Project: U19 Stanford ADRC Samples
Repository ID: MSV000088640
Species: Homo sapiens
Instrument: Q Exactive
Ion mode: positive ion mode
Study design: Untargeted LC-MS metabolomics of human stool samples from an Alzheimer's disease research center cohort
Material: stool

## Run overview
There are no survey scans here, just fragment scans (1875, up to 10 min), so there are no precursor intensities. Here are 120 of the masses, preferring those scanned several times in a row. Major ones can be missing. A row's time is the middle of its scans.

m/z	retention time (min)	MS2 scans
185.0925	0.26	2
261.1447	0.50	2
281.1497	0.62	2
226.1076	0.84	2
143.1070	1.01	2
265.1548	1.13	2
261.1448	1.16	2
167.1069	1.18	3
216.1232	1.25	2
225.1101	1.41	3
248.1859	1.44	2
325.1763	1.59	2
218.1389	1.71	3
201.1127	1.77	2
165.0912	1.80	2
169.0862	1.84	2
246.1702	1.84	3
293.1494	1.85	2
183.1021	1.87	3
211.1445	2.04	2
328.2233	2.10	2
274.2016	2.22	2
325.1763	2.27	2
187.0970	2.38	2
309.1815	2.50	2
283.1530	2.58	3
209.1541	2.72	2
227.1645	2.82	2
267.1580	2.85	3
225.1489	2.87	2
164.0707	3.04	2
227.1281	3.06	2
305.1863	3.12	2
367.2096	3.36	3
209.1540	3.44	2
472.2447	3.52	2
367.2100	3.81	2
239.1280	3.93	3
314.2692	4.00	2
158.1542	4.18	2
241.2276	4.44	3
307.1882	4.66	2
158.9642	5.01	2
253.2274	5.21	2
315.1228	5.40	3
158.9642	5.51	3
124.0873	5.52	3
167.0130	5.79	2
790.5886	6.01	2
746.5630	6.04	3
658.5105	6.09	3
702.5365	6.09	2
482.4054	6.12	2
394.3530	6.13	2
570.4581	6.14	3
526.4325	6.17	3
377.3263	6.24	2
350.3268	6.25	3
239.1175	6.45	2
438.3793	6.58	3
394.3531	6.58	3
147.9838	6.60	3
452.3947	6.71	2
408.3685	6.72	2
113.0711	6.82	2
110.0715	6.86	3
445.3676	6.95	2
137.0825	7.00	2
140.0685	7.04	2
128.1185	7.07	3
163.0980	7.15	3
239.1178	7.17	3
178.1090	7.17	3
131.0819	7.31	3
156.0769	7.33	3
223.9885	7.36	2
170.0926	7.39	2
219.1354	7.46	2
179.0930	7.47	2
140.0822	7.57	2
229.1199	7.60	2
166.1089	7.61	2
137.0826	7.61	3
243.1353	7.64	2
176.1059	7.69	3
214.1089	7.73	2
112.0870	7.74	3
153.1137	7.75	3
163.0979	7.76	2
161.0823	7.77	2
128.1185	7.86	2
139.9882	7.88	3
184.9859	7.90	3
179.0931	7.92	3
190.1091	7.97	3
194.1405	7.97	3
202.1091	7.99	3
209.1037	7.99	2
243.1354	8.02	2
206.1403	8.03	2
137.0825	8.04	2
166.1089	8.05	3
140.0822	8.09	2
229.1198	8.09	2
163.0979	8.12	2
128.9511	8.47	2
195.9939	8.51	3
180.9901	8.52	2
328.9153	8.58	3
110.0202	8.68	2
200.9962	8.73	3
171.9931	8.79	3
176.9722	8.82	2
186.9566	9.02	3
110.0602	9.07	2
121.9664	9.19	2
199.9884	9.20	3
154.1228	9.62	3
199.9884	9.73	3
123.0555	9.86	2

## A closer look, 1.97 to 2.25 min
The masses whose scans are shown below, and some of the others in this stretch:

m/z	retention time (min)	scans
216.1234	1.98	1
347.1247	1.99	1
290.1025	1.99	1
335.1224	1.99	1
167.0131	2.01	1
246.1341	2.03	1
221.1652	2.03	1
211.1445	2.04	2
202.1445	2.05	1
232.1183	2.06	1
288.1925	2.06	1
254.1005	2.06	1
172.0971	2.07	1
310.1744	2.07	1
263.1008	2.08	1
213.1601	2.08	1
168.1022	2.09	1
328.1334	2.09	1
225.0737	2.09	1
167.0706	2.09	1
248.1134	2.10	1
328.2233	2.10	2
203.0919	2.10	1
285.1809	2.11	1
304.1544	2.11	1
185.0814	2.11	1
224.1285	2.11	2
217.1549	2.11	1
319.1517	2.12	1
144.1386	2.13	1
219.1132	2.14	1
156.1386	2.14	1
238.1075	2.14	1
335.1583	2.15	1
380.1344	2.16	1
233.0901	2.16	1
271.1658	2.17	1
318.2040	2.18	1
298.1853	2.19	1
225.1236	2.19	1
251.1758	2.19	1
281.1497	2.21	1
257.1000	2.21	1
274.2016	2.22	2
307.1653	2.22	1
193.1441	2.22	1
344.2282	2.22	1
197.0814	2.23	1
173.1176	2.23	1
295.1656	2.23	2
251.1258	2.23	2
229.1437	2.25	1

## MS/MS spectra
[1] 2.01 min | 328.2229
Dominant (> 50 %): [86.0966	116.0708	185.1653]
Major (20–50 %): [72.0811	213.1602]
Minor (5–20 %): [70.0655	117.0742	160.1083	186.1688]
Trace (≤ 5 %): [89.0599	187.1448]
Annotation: Fragments: 213.1602 C11H21N2O2+, 185.1653 C10H21N2O+, 116.0708 C5H10NO2+, 86.0966 C5H12N+, 72.0811 C4H10N+, 70.0655 C4H8N+. C16H30N3O4+; most likely C16H29N3O4 as [M+H]+. No structure assigned. Estimated probability 0.98. Class: Carboxylic acids and derivatives.
Ranked candidates for C16H29N3O4 [M+H]+: Ile-Val-Pro, CCC(C)C(N)C(=O)NC(C(=O)N1CCCC1C(=O)O)C(C)C: 0.10; Val-Ile-Pro, CCC(C)C(NC(=O)C(N)C(C)C)C(=O)N1CCCC1C(=O)O: 0.08; Leu-Val-Pro, CC(C)CC(N)C(=O)NC(C(=O)N1CCCC1C(=O)O)C(C)C: 0.06; Val-Leu-Pro, CC(C)CC(NC(=O)C(N)C(C)C)C(=O)N1CCCC1C(=O)O: 0.04; something else: 0.72

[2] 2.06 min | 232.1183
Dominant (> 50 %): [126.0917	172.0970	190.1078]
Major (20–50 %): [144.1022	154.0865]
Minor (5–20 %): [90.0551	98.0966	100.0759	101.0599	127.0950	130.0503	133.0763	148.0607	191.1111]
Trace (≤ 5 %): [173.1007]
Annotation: Assigned ions: 190.1078 C8H16NO4+, 172.0970 C8H14NO3+, 154.0865 C8H12NO2+, 144.1022 C7H14NO2+, 130.0503 C5H8NO3+, 126.0917 C7H12NO+. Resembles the [M+H]+ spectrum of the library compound (CC(=O)OC(C)C(NC(C)C(=O)O)C(=O)O, m/z 234.0972); the precursor differs by +CH2 -O. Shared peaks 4, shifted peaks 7. So [M+H]+ of C10H17NO5. Treat the relationship as a lead only.

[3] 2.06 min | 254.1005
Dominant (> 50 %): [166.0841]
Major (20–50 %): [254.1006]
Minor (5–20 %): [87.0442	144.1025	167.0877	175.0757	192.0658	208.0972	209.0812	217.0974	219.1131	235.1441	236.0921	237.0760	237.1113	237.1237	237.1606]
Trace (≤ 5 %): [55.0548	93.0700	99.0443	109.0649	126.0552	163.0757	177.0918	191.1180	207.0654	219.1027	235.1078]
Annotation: Appears at about the same time as scan 2, and the two masses fit one molecule, C10H17NO5, as [M+H]+ there and [M+Na]+ here. The ion is then C10H17NNaO5+.

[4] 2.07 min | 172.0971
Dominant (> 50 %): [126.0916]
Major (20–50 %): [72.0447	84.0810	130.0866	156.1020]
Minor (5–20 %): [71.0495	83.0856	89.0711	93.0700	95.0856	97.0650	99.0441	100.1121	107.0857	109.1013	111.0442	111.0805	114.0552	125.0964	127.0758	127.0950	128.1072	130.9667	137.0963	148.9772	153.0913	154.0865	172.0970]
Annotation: Fragment formulas: 154.0865 C8H12NO2+, 130.0866 C6H12NO2+, 126.0916 C7H12NO+, 111.0805 C7H11O+, 84.0810 C5H10N+, 72.0447 C3H6NO+. Ion formula C8H14NO3+; adduct and structure open. Estimated probability 1.00.

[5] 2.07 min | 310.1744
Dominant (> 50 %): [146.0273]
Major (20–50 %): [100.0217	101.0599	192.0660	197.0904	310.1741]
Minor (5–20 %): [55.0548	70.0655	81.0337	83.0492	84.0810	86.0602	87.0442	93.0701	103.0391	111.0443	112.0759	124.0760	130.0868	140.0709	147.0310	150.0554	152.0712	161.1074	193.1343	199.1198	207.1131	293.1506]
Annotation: C13H25N3NaO4+; most likely C13H25N3O4 as [M+Na]+. No structure assigned. A better scan would help confirm this. Estimated probability 0.76.

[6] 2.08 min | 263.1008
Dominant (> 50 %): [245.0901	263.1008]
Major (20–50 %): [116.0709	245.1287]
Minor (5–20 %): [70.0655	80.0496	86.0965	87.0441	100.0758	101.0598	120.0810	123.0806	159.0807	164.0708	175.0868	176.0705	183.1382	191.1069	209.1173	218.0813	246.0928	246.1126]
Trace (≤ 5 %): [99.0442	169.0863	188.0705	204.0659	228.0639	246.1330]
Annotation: Ion formula C11H16N2NaO4+; adduct and structure open. This ion alone may not settle the call. Estimated probability 0.96.

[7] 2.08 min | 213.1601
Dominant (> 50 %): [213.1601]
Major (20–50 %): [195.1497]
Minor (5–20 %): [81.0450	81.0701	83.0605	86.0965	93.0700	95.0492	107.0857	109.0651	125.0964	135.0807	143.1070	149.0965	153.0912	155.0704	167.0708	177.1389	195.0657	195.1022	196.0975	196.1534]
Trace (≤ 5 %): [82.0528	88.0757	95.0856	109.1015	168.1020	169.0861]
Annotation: Losses from the precursor: H2O to 195.1497, 2 H2O to 177.1389, C2H7N to 168.1020. Fragments: 195.1497 C11H19N2O+, 177.1389 C11H17N2+, 107.0857 C8H11+. C11H21N2O2+; most likely C11H20N2O2 as [M+H]+. No structure assigned. Estimated probability 0.83.

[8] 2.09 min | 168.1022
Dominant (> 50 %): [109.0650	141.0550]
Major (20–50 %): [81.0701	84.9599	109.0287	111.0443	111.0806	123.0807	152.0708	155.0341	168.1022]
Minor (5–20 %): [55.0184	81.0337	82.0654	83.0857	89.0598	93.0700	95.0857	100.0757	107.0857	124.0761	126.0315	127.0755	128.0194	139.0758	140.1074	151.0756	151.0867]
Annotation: Losses from the precursor: NH3 to 151.0756, CO to 140.1074, CH3NO to 123.0807, C3H9N to 109.0287. Peaks explained: 152.0708 C8H10NO2+, 109.0650 C7H9O+, 109.0287 C6H5O2+, 81.0701 C6H9+. Ion formula C9H14NO2+; adduct and structure open. Estimated probability 0.97.
Ranked candidates for C9H13NO2 [M+H]+: Azaspirodecanedione, O=C1CC2(CCCC2)CC(=O)N1: 0.28; something else: 0.72

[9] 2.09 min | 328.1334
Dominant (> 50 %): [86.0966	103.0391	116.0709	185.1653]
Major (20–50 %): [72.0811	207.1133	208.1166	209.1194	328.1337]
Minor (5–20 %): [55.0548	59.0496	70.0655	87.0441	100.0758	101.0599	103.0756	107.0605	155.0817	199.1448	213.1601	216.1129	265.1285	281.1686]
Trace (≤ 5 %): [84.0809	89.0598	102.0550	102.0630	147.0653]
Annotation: Fragments with one fitting formula: 116.0709 C5H10NO2+, 103.0756 C5H11O2+, 103.0391 C4H7O3+, 86.0966 C5H12N+, 72.0811 C4H10N+. Commonly read as 86.0966 (leucine or isoleucine immonium), though other structures fit. Candidate ion formulas, none certain: C14H22N3O4S+, score 0.21. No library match.

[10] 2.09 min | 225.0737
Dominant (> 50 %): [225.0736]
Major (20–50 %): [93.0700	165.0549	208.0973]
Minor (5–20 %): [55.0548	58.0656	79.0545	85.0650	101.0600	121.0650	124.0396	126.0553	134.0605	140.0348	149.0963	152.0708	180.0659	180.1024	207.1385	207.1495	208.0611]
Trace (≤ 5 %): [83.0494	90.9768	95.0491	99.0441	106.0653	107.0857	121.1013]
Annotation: Best ion formula, uncertain: C9H14NaO5+. A better scan would help confirm this.

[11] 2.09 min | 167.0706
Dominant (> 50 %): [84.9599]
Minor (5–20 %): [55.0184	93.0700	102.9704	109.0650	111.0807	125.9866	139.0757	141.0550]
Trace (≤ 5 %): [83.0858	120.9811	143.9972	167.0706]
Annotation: Losses from the precursor: CO to 139.0757. Assigned product ions: 141.0550 C7H9O3+, 139.0757 C8H11O2+, 111.0807 C7H11O+, 109.0650 C7H9O+. Ion formula C9H11O3+; adduct and structure open. Much of the strong signal is not assigned to this ion.

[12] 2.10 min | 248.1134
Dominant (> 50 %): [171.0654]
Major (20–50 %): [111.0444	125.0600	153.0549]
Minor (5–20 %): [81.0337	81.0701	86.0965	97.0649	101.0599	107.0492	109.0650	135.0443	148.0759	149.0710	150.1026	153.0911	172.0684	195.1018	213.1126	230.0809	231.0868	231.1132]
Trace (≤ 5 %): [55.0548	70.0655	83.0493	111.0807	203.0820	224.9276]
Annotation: Assigned ions: 171.0654 C8H11O4+, 153.0549 C8H9O3+, 111.0444 C6H7O2+. C10H18NO6+; most likely C10H14O6 as [M+NH4]+. No structure assigned. Estimated probability 0.97.

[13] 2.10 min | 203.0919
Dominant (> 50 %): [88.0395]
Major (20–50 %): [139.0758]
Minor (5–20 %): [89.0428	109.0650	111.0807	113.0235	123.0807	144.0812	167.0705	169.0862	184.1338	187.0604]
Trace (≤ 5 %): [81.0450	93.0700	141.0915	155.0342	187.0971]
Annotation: Losses from the precursor: 2 H2O to 167.0705, CH2O2 + H2O to 139.0758. Assigned product ions: 187.0604 C8H11O5+, 167.0705 C9H11O3+, 139.0758 C8H11O2+, 113.0235 C5H5O3+, 111.0807 C7H11O+, 109.0650 C7H9O+. Best ion formula, uncertain: C9H15O5+. Much of the strong signal is not assigned to this ion.

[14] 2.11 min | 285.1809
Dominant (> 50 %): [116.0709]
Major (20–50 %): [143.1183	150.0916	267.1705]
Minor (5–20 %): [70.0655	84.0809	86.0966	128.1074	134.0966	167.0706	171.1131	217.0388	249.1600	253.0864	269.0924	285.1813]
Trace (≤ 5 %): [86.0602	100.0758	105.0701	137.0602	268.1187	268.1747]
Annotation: Assigned ions: 267.1705 C14H23N2O3+, 150.0916 C9H12NO+, 143.1183 C7H15N2O+, 116.0709 C5H10NO2+. Ion formula C14H25N2O4+; adduct and structure open. Estimated probability 0.99. Class: Carboxylic acids and derivatives.

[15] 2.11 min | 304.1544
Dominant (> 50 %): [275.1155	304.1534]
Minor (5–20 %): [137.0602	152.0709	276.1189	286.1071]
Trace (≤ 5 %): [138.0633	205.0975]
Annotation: C17H22NO4+; most likely C17H21NO4 as [M+H]+. No structure assigned. A better scan would help confirm this. Estimated probability 0.72.

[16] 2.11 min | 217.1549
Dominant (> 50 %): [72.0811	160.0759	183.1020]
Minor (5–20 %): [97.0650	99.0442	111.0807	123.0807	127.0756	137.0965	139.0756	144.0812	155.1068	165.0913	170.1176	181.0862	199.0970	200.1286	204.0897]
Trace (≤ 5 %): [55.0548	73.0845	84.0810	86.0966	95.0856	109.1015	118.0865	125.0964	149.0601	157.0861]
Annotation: Peaks explained: 155.1068 C9H15O2+, 111.0807 C7H11O+, 99.0442 C5H7O2+, 72.0811 C4H10N+. C10H21N2O3+; most likely C10H20N2O3 as [M+H]+. No structure assigned. Much of the strong signal is not assigned to this ion.

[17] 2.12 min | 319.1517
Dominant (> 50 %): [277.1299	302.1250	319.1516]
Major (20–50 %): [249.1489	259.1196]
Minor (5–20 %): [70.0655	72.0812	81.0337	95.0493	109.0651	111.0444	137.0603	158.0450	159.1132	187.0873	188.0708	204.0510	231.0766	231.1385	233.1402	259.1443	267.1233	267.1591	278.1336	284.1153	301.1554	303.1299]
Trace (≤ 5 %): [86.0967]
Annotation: Losses from the precursor: NH3 to 302.1250. Best ion formula, uncertain: C14H19N6O3+. A better scan would help confirm this. Estimated probability 0.75.

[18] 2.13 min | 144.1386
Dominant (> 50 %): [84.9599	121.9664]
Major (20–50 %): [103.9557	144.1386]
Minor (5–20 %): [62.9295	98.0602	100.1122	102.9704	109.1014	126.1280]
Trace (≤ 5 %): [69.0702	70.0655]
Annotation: Losses from the precursor: H2O to 126.1280. Peaks explained: 126.1280 C8H16N+, 109.1014 C8H13+, 100.1122 C6H14N+, 70.0655 C4H8N+, 69.0702 C5H9+. C8H18NO+; most likely C8H17NO as [M+H]+. No structure assigned. Much of the strong signal is not assigned to this ion.

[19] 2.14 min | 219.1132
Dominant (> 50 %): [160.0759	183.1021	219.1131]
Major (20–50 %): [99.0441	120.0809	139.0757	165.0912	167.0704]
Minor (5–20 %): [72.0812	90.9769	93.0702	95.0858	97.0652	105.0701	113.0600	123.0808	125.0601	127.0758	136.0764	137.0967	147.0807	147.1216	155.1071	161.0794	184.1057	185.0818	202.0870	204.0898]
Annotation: Fragment formulas: 160.0759 C10H10NO+, 139.0757 C8H11O2+. Tentatively N-Acetylserotonin, CC(=O)NCCc1c[nH]c2ccc(O)cc12 or a related isomer (C12H14N2O2, [M+H]+). Estimated probability 0.61.
Ranked candidates for C12H14N2O2 [M+H]+: N-Acetylserotonin, CC(=O)NCCc1c[nH]c2ccc(O)cc12: 0.13; something else: 0.87

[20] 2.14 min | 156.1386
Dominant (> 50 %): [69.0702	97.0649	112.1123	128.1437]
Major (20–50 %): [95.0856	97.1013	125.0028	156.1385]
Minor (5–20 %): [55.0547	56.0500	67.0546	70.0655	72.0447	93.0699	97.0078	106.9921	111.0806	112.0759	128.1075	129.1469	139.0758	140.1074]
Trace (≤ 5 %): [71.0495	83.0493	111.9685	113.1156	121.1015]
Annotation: Fragments: 128.1437 C8H18N+, 112.1123 C7H14N+, 97.0649 C6H9O+. Ion formula C9H18NO+; adduct and structure open. Estimated probability 0.97.

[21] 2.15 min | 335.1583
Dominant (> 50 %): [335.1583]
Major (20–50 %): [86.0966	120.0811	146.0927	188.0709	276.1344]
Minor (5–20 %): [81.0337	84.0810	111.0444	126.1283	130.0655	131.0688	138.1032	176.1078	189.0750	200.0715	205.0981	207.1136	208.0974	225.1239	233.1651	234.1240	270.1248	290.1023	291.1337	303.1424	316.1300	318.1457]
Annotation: Best ion formula, uncertain: C15H24N2NaO5+. This ion alone may not settle the call. Estimated probability 0.76.

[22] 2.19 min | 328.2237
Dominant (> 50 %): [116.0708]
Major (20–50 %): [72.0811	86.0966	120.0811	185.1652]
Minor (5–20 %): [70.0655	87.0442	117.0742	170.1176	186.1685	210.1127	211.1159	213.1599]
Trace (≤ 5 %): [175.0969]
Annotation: Peaks explained: 185.1652 C10H21N2O+, 116.0708 C5H10NO2+. C16H30N3O4+; most likely C16H29N3O4 as [M+H]+. No structure assigned. Estimated probability 0.96. Class: Carboxylic acids and derivatives.
Ranked candidates for C16H29N3O4 [M+H]+: Ile-Val-Pro, CCC(C)C(N)C(=O)NC(C(=O)N1CCCC1C(=O)O)C(C)C: 0.10; Val-Ile-Pro, CCC(C)C(NC(=O)C(N)C(C)C)C(=O)N1CCCC1C(=O)O: 0.08; Leu-Val-Pro, CC(C)CC(N)C(=O)NC(C(=O)N1CCCC1C(=O)O)C(C)C: 0.06; Val-Leu-Pro, CC(C)CC(NC(=O)C(N)C(C)C)C(=O)N1CCCC1C(=O)O: 0.04; something else: 0.72

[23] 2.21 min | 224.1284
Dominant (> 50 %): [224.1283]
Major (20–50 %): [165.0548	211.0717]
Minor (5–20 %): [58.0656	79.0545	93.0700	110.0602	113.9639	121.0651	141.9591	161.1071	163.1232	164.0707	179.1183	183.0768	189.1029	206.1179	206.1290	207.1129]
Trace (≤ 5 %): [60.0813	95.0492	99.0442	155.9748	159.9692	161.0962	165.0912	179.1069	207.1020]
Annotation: Losses from the precursor: NH3 to 207.1020, H2O to 206.1179, CH3NO to 179.1069, C3H9N to 165.0548. Peaks explained: 206.1179 C12H16NO2+, 165.0548 C9H9O3+, 93.0700 C7H9+. Best ion formula, uncertain: C12H18NO3+. Estimated probability 0.78.

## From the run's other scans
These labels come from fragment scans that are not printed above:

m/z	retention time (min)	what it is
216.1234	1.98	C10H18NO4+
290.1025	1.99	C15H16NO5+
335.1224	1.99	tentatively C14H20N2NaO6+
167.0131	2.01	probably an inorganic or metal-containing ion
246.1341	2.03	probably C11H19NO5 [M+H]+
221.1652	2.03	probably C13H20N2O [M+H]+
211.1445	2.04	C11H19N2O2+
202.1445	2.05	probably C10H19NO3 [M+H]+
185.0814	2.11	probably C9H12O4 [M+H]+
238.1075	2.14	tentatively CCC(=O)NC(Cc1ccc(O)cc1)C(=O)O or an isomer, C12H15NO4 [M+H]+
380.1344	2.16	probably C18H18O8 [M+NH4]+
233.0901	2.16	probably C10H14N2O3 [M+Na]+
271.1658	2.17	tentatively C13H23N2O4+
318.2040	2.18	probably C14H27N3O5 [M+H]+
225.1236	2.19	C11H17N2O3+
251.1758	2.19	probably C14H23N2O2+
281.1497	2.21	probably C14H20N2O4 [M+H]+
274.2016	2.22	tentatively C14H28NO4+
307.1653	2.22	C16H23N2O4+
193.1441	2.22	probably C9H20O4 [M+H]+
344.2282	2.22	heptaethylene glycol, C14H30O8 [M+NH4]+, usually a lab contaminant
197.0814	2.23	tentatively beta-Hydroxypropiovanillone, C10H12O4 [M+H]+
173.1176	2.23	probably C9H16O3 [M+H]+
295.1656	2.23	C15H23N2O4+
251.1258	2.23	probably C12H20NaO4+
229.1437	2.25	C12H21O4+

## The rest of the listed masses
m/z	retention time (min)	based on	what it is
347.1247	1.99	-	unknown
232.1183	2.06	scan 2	probably C10H17NO5 [M+H]+
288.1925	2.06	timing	probably [M+H]+ of the molecule that gives 310.1744 (C13H25N3O4)
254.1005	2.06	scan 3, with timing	probably [M+Na]+ of the molecule that gives 232.1183 (C10H17NO5)
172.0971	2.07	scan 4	C8H14NO3+
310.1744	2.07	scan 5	probably C13H25N3O4 [M+Na]+
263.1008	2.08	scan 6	probably C11H16N2NaO4+
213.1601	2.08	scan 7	probably C11H20N2O2 [M+H]+
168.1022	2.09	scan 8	C9H14NO2+
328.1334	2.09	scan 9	unknown
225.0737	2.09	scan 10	tentatively C9H14NaO5+
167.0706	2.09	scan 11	probably C9H11O3+ (the spectrum may be mixed)
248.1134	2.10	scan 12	probably C10H14O6 [M+NH4]+
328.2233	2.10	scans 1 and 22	probably C16H29N3O4 [M+H]+
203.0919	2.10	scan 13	tentatively C9H15O5+ (the spectrum may be mixed)
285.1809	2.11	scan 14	C14H25N2O4+
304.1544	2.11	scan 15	probably C17H21NO4 [M+H]+
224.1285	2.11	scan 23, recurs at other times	tentatively C12H18NO3+ (perhaps background, or a peak's tail)
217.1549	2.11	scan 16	probably C10H20N2O3 [M+H]+ (the spectrum may be mixed)
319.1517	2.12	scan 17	tentatively C14H19N6O3+
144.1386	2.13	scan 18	probably C8H17NO [M+H]+ (the spectrum may be mixed)
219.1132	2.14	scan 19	tentatively N-Acetylserotonin or an isomer, C12H14N2O2 [M+H]+
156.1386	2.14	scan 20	C9H18NO+
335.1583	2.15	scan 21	tentatively C15H24N2NaO5+
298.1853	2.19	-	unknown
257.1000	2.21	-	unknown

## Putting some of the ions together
- At 2.06 min, 2 masses probably come from one molecule, C10H17NO5: 232.1183 [M+H]+ and 254.1005 [M+Na]+.
- At 2.07 min, 2 masses probably come from one molecule, C13H25N3O4: 310.1744 [M+Na]+ and 288.1925 [M+H]+.